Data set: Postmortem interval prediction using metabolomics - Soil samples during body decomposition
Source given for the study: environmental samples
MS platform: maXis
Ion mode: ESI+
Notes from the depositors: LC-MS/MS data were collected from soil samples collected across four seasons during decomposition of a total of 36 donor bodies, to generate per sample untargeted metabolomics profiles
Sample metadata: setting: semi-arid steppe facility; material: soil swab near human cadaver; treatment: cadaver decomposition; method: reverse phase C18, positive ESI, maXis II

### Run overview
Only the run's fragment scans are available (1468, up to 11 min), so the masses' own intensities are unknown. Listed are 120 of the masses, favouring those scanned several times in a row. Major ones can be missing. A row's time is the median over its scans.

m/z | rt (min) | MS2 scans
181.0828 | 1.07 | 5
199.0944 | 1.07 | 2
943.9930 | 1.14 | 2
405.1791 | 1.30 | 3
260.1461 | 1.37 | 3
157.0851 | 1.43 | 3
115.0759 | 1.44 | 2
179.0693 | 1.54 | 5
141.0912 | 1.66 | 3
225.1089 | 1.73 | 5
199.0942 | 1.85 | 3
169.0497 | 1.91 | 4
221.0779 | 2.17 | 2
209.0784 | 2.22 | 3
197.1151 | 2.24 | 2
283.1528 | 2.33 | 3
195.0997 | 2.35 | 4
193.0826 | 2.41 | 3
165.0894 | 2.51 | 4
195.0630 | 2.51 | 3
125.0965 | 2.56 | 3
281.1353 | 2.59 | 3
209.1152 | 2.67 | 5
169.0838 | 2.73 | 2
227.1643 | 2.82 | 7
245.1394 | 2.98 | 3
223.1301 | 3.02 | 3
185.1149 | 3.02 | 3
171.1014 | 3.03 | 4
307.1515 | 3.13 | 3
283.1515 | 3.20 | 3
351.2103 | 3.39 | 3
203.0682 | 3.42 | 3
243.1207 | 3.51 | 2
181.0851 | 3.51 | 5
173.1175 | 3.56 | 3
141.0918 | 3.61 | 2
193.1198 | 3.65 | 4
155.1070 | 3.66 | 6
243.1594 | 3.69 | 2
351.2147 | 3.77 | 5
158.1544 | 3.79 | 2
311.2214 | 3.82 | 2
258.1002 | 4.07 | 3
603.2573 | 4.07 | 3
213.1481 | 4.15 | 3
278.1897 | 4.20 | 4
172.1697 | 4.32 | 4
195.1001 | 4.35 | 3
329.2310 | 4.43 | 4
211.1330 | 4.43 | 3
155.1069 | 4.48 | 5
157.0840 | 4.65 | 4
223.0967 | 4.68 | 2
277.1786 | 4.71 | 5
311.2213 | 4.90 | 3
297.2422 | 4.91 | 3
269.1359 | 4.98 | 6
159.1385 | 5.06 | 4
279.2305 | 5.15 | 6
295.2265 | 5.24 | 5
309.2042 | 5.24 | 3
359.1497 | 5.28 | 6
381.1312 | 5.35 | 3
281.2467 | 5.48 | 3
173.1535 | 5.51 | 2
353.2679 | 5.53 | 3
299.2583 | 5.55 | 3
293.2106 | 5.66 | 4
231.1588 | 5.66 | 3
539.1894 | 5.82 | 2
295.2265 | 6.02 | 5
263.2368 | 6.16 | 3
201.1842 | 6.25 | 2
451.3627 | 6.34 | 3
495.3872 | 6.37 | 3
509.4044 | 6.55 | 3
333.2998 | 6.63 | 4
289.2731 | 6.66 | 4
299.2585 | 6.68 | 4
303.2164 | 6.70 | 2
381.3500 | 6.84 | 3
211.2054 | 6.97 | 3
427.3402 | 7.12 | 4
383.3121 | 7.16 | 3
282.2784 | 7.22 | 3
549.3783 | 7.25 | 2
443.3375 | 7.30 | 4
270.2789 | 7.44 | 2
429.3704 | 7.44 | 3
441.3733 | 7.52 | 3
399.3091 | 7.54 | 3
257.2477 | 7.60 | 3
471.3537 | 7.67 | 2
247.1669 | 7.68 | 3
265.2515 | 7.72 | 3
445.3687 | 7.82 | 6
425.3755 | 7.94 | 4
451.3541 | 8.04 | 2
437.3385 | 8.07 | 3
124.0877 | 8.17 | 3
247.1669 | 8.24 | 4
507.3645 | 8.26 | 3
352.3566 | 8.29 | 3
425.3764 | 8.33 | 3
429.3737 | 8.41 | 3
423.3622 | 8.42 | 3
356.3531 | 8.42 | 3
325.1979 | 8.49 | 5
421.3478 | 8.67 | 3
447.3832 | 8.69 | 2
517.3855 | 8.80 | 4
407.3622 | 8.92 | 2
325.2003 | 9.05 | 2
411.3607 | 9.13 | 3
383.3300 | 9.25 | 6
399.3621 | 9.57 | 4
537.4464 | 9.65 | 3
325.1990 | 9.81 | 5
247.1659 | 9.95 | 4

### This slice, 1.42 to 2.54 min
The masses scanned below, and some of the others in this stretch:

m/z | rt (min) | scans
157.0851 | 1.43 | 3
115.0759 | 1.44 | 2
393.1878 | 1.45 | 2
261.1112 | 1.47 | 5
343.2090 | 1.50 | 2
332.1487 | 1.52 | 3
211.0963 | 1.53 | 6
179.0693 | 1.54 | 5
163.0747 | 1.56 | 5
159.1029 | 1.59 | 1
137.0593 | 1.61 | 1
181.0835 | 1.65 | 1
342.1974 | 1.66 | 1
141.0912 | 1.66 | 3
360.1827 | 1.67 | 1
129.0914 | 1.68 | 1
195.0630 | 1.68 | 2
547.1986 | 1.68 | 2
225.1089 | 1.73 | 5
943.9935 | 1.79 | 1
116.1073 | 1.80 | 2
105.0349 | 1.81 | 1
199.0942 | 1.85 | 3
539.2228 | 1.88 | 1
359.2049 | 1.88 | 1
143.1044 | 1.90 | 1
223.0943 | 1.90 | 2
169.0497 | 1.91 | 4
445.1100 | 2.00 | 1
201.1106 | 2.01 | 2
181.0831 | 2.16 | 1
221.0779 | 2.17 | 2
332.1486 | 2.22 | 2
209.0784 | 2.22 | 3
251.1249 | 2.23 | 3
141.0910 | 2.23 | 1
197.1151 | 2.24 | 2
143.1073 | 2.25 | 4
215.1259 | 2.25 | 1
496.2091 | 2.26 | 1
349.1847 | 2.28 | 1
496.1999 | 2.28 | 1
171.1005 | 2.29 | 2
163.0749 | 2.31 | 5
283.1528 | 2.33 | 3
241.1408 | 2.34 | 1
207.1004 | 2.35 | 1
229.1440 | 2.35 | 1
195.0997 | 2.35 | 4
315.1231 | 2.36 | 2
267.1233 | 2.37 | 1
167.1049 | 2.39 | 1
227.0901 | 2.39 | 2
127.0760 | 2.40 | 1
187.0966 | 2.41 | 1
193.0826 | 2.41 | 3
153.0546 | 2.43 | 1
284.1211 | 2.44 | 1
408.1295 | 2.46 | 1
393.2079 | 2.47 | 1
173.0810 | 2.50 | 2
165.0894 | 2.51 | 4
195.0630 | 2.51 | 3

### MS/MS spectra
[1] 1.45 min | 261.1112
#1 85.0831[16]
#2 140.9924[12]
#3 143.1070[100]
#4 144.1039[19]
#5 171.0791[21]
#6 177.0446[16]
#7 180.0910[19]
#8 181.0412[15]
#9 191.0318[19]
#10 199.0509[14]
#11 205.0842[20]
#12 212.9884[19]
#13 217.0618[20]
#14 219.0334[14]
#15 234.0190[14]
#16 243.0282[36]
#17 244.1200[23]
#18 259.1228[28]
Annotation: Ion formula probably C13H18NaO4+. Another ion of the same compound would help confirm this.

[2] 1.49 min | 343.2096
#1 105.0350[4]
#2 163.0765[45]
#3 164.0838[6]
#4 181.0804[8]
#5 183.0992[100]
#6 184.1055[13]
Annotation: The ion is C16H32NaO6+.
Peak assignments:
m/z 105.0350 C7H5O+
m/z 163.0765 C10H11O2+
m/z 183.0992 C8H16NaO3+

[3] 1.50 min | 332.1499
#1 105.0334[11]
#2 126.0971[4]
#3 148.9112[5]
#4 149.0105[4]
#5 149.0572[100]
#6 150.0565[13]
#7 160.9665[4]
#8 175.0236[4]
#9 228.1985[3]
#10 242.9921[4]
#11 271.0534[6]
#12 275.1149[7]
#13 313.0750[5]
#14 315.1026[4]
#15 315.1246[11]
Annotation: The ion is C18H22NO5+. This scan alone may not settle the call. Much of the strong signal is not assigned to this ion.

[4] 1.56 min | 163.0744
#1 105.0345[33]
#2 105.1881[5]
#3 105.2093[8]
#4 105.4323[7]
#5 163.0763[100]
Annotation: The ion is C10H11O2+. This scan alone may not settle the call.
Peak assignments:
m/z 105.0345 C7H5O+
m/z 163.0763 C10H11O2+ (precursor)
Candidates, with the chance of each:
Allyl benzoate, C=CCOC(=O)c1ccccc1 as [M+H]+ 0.34
Benzoylacetone, CC(=O)CC(=O)c1ccccc1 as [M+H]+ 0.10
3-hydroxypropyl benzoate, O=C(OCCCO)c1ccccc1 as [M+H-H2O]+ 0.05
not listed 0.51

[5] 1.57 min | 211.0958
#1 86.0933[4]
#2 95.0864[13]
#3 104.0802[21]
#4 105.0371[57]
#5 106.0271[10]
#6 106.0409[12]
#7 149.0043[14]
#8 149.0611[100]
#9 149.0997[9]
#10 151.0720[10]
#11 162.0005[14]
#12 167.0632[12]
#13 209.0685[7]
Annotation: Likely formula C11H14O4 ([M+H]+, ion C11H15O4+).

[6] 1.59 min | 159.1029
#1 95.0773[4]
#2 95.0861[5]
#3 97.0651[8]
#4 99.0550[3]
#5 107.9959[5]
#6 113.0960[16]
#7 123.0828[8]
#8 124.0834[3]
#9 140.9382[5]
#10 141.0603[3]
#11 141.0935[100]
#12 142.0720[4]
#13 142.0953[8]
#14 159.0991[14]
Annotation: Ion formula probably C8H15O3+. This scan alone may not settle the call.

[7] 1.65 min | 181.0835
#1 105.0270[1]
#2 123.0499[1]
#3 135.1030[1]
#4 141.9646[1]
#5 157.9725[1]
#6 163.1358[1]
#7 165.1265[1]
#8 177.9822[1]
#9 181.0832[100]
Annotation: Ion formula probably C8H14NaO3+. Another ion of the same compound would help confirm this.

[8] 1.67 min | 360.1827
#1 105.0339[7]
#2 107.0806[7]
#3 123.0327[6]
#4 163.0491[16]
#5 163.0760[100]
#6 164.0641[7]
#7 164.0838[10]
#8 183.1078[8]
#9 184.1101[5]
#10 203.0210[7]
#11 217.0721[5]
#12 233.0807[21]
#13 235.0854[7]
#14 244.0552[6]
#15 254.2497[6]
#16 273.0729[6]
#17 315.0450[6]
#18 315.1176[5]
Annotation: Tentatively Di(propylene glycol) dibenzoate, CC(COCC(C)OC(=O)c1ccccc1)OC(=O)c1ccccc1 or a related isomer (C20H22O5, [M+NH4]+). This scan alone may not settle the call.
Peak assignments:
m/z 105.0339 C7H5O+
m/z 163.0760 C10H11O2+
m/z 184.1101 C13H14N+
m/z 233.0807 C13H13O4+
m/z 273.0729 C15H13O5+
Candidates for C20H22O5 [M+NH4]+, with the chance of each:
Di(propylene glycol) dibenzoate, CC(COCC(C)OC(=O)c1ccccc1)OC(=O)c1ccccc1 0.23
2-(2-benzoyloxypropoxy)propyl benzoate, CC(COC(=O)c1ccccc1)OCC(C)OC(=O)c1ccccc1 0.08
2-(1-benzoyloxypropan-2-yloxy)propyl benzoate, CC(COC(=O)c1ccccc1)OC(C)COC(=O)c1ccccc1 0.07
3-(3-benzoyloxypropoxy)propyl benzoate, O=C(OCCCOCCCOC(=O)c1ccccc1)c1ccccc1 0.06
not listed 0.56

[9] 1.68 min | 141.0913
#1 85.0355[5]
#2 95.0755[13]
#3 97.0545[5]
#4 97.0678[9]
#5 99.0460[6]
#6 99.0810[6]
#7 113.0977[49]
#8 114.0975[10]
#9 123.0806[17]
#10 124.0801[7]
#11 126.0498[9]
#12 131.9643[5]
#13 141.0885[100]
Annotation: Tentative formulas, best first: C8H13O2+ 0.70. Assuming C8H13O2+: assigned product ions: 123.0806 C8H11O+, 113.0977 C7H13O+, 99.0810 C6H11O+. Losses from the precursor: H2O to 123.0806, CO to 113.0977, C2H2O to 99.0810.

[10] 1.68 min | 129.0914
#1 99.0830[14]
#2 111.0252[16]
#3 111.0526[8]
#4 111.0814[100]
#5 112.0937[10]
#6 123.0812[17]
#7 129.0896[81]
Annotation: Likely formula C7H12O2 ([M+H]+, ion C7H13O2+).
Peak assignments:
m/z 111.0814 C7H11O+
m/z 129.0896 C7H13O2+ (precursor)
Candidates for C7H12O2 [M+H]+, with the chance of each:
CC1CCC(=O)OC1C 0.13
5-propyloxolan-2-one, CCCC1CCC(=O)O1 0.05
not listed 0.82

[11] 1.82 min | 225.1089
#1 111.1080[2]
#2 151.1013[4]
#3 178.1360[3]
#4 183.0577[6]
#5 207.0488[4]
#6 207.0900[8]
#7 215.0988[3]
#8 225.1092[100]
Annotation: Ion formula probably C10H18NaO4+. This scan alone may not settle the call.

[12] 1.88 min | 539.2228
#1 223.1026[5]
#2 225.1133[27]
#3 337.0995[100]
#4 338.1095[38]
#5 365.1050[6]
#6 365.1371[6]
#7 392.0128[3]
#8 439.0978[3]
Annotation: Ion formula probably C28H36NaO9+. Much of the strong signal is not assigned to this ion.

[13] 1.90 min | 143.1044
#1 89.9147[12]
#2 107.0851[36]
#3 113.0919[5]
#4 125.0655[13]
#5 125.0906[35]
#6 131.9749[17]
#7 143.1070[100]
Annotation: Ion formula probably C8H15O2+. This scan alone may not settle the call.

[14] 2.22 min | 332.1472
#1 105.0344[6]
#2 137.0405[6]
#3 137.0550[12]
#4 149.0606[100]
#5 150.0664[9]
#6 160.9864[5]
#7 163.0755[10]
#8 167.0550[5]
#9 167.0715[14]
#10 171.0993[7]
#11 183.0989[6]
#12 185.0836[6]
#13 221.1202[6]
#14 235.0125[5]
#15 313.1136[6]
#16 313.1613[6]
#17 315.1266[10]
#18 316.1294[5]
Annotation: The ion is C18H22NO5+.
Peak assignments:
m/z 105.0344 C7H5O+
m/z 149.0606 C9H9O2+
m/z 163.0755 C10H11O2+
m/z 167.0715 C9H11O3+

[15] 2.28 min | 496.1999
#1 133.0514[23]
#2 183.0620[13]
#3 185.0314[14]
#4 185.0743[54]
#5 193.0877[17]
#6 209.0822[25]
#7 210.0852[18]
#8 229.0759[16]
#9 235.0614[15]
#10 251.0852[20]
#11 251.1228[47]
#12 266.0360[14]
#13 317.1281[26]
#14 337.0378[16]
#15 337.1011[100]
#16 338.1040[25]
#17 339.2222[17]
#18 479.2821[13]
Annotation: Ion formula probably C20H34NO13+. This scan alone may not settle the call.
Peak assignments:
m/z 193.0877 C11H13O3+
m/z 209.0822 C11H13O4+
m/z 235.0614 C12H11O5+
m/z 337.0378 C11H13O12+

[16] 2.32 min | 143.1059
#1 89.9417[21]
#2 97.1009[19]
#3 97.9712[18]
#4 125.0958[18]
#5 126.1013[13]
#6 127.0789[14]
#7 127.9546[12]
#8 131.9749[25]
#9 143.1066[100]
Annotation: Likely formula C8H14O2 ([M+H]+, ion C8H15O2+).

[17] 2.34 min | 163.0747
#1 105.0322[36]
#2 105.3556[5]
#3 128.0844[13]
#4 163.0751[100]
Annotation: The ion is C10H11O2+. This scan alone may not settle the call.
Peak assignments:
m/z 105.0322 C7H5O+
m/z 163.0751 C10H11O2+ (precursor)
Candidates, with the chance of each:
Allyl benzoate, C=CCOC(=O)c1ccccc1 as [M+H]+ 0.34
Benzoylacetone, CC(=O)CC(=O)c1ccccc1 as [M+H]+ 0.10
3-hydroxypropyl benzoate, O=C(OCCCO)c1ccccc1 as [M+H-H2O]+ 0.05
not listed 0.51

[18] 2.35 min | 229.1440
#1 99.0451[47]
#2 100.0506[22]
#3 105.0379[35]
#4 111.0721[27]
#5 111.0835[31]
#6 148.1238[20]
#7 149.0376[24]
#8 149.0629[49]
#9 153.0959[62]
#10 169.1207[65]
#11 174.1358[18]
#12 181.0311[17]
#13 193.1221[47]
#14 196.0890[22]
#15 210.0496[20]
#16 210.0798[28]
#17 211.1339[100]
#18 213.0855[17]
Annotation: Ion formula probably C12H21O4+. This scan alone may not settle the call.

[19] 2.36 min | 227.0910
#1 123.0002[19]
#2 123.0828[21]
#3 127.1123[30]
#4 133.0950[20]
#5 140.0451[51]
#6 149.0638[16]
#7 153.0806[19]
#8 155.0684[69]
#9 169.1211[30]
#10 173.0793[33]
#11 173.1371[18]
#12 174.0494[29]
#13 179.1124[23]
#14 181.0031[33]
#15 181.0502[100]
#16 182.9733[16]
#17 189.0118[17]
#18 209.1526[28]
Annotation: Tentative formulas, best first: C11H15O5+ 0.29. Losses from the precursor: C2H6O to 181.0502.

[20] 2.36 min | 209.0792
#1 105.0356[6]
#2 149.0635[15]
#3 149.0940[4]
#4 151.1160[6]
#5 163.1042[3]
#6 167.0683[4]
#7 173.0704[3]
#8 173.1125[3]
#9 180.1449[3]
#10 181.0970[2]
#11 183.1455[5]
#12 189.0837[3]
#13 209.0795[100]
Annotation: Ion formula probably C11H13O4+. This scan alone may not settle the call.

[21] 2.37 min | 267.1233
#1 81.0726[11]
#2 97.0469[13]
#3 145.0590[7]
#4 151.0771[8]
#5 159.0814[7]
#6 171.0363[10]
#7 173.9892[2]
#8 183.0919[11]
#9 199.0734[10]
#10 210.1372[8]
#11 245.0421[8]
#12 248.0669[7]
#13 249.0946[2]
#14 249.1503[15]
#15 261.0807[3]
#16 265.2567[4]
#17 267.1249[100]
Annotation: Ion formula probably C14H19O5+. This scan alone may not settle the call.

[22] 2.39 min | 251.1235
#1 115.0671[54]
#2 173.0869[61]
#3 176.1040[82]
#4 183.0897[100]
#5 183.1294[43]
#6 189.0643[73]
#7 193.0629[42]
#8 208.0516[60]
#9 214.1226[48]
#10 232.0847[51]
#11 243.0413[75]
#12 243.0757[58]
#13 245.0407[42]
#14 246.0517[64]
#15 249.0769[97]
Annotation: Ion formula probably C12H20NaO4+. Another ion of the same compound would help confirm this.

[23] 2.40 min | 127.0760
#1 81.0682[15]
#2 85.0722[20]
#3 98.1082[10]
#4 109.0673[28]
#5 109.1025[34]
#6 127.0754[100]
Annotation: The ion is C7H11O2+. This scan alone may not settle the call.

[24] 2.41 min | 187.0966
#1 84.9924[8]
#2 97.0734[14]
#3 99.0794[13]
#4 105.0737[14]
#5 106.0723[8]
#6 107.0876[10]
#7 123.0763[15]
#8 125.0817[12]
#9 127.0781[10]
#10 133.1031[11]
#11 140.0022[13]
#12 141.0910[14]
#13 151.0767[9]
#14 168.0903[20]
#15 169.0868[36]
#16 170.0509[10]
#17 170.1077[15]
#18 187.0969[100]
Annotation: The ion is C9H15O4+. This scan alone may not settle the call.

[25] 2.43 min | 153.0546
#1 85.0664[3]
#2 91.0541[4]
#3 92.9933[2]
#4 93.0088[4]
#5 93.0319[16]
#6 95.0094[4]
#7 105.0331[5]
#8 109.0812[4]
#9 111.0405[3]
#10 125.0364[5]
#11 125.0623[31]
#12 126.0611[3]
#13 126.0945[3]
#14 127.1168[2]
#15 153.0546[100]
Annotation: Likely formula C8H8O3 ([M+H]+, ion C8H9O3+).

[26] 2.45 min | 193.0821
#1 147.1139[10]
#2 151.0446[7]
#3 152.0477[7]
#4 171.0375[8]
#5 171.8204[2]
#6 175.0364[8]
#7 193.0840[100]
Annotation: Ion formula probably C9H14NaO3+. Another ion of the same compound would help confirm this.

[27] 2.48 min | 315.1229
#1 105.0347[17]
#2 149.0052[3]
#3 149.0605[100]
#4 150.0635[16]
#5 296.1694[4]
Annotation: [M+H]+ of C18H18O5, probably Diethylene glycol dibenzoate, O=C(OCCOCCOC(=O)c1ccccc1)c1ccccc1.
Peak assignments:
m/z 105.0347 C7H5O+ benzoyl
m/z 149.0605 C9H9O2+ (piece *CCOC(=O)c1ccccc1)
Candidates for C18H18O5 [M+H]+, with the chance of each:
Diethylene glycol dibenzoate, O=C(OCCOCCOC(=O)c1ccccc1)c1ccccc1 0.85
not listed 0.15

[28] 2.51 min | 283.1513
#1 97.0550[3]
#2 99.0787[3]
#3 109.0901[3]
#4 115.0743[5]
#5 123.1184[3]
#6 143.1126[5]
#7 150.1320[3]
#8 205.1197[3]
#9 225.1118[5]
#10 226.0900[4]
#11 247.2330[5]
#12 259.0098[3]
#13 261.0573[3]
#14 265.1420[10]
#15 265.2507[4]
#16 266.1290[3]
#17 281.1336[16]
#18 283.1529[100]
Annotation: Losses from the precursor: H2O to 265.1420. By mass alone: 123.1184 C9H15+.

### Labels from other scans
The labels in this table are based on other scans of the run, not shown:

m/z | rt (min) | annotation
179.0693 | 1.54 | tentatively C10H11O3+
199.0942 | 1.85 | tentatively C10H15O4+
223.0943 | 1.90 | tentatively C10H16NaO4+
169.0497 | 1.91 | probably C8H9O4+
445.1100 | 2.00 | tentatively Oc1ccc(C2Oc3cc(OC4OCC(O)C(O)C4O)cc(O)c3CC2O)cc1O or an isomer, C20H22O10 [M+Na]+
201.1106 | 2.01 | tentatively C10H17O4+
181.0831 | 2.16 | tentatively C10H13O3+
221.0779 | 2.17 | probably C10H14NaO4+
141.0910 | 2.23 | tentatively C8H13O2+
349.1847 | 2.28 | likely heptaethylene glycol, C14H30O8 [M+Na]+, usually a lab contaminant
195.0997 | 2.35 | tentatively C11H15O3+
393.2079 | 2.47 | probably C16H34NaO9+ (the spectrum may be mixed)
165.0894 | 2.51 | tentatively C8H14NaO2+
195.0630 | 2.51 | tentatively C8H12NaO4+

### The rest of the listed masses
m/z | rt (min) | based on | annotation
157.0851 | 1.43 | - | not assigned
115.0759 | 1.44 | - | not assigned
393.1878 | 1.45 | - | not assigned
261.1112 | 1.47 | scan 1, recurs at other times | tentatively C13H18NaO4+ (perhaps background, or a peak's tail)
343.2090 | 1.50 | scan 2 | C16H32NaO6+
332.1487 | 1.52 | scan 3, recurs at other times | probably C18H22NO5+ (the spectrum may be mixed) (perhaps background, or a peak's tail)
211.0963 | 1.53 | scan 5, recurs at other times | probably C11H14O4 [M+H]+ (perhaps background, or a peak's tail)
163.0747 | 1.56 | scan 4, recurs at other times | probably C10H11O2+ (perhaps background, or a peak's tail)
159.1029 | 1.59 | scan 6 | tentatively C8H15O3+
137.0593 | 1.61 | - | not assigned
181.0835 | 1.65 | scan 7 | tentatively C8H14NaO3+
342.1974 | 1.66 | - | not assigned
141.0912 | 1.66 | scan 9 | not assigned
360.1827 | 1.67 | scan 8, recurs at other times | tentatively Di(propylene glycol) dibenzoate or an isomer, C20H22O5 [M+NH4]+, usually a lab contaminant (perhaps background, or a peak's tail)
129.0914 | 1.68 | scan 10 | probably C7H12O2 [M+H]+
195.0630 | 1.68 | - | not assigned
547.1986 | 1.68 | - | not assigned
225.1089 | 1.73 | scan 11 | tentatively C10H18NaO4+
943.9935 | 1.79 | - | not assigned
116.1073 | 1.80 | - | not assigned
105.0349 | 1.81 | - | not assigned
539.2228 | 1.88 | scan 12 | tentatively C28H36NaO9+ (the spectrum may be mixed)
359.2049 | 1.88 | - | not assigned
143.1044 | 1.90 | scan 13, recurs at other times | tentatively C8H15O2+ (perhaps background, or a peak's tail)
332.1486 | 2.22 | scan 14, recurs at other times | C18H22NO5+ (perhaps background, or a peak's tail)
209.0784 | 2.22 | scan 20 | tentatively C11H13O4+
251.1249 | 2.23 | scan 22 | tentatively C12H20NaO4+
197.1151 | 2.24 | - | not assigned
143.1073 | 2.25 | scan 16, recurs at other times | probably C8H14O2 [M+H]+ (perhaps background, or a peak's tail)
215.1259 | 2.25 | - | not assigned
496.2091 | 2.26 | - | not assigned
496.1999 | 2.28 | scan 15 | tentatively C20H34NO13+
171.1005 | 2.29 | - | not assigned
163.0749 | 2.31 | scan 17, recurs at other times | probably C10H11O2+ (perhaps background, or a peak's tail)
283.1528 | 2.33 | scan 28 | not assigned
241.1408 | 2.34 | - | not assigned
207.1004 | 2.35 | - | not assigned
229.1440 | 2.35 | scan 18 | tentatively C12H21O4+
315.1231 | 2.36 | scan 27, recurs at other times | likely Diethylene glycol dibenzoate, C18H18O5 [M+H]+, usually a lab contaminant (perhaps background, or a peak's tail)
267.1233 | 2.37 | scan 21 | tentatively C14H19O5+
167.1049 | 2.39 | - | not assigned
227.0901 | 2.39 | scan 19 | not assigned
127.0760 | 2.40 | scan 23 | probably C7H11O2+
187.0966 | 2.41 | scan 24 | probably C9H15O4+
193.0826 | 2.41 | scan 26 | tentatively C9H14NaO3+
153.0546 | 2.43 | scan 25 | probably C8H8O3 [M+H]+
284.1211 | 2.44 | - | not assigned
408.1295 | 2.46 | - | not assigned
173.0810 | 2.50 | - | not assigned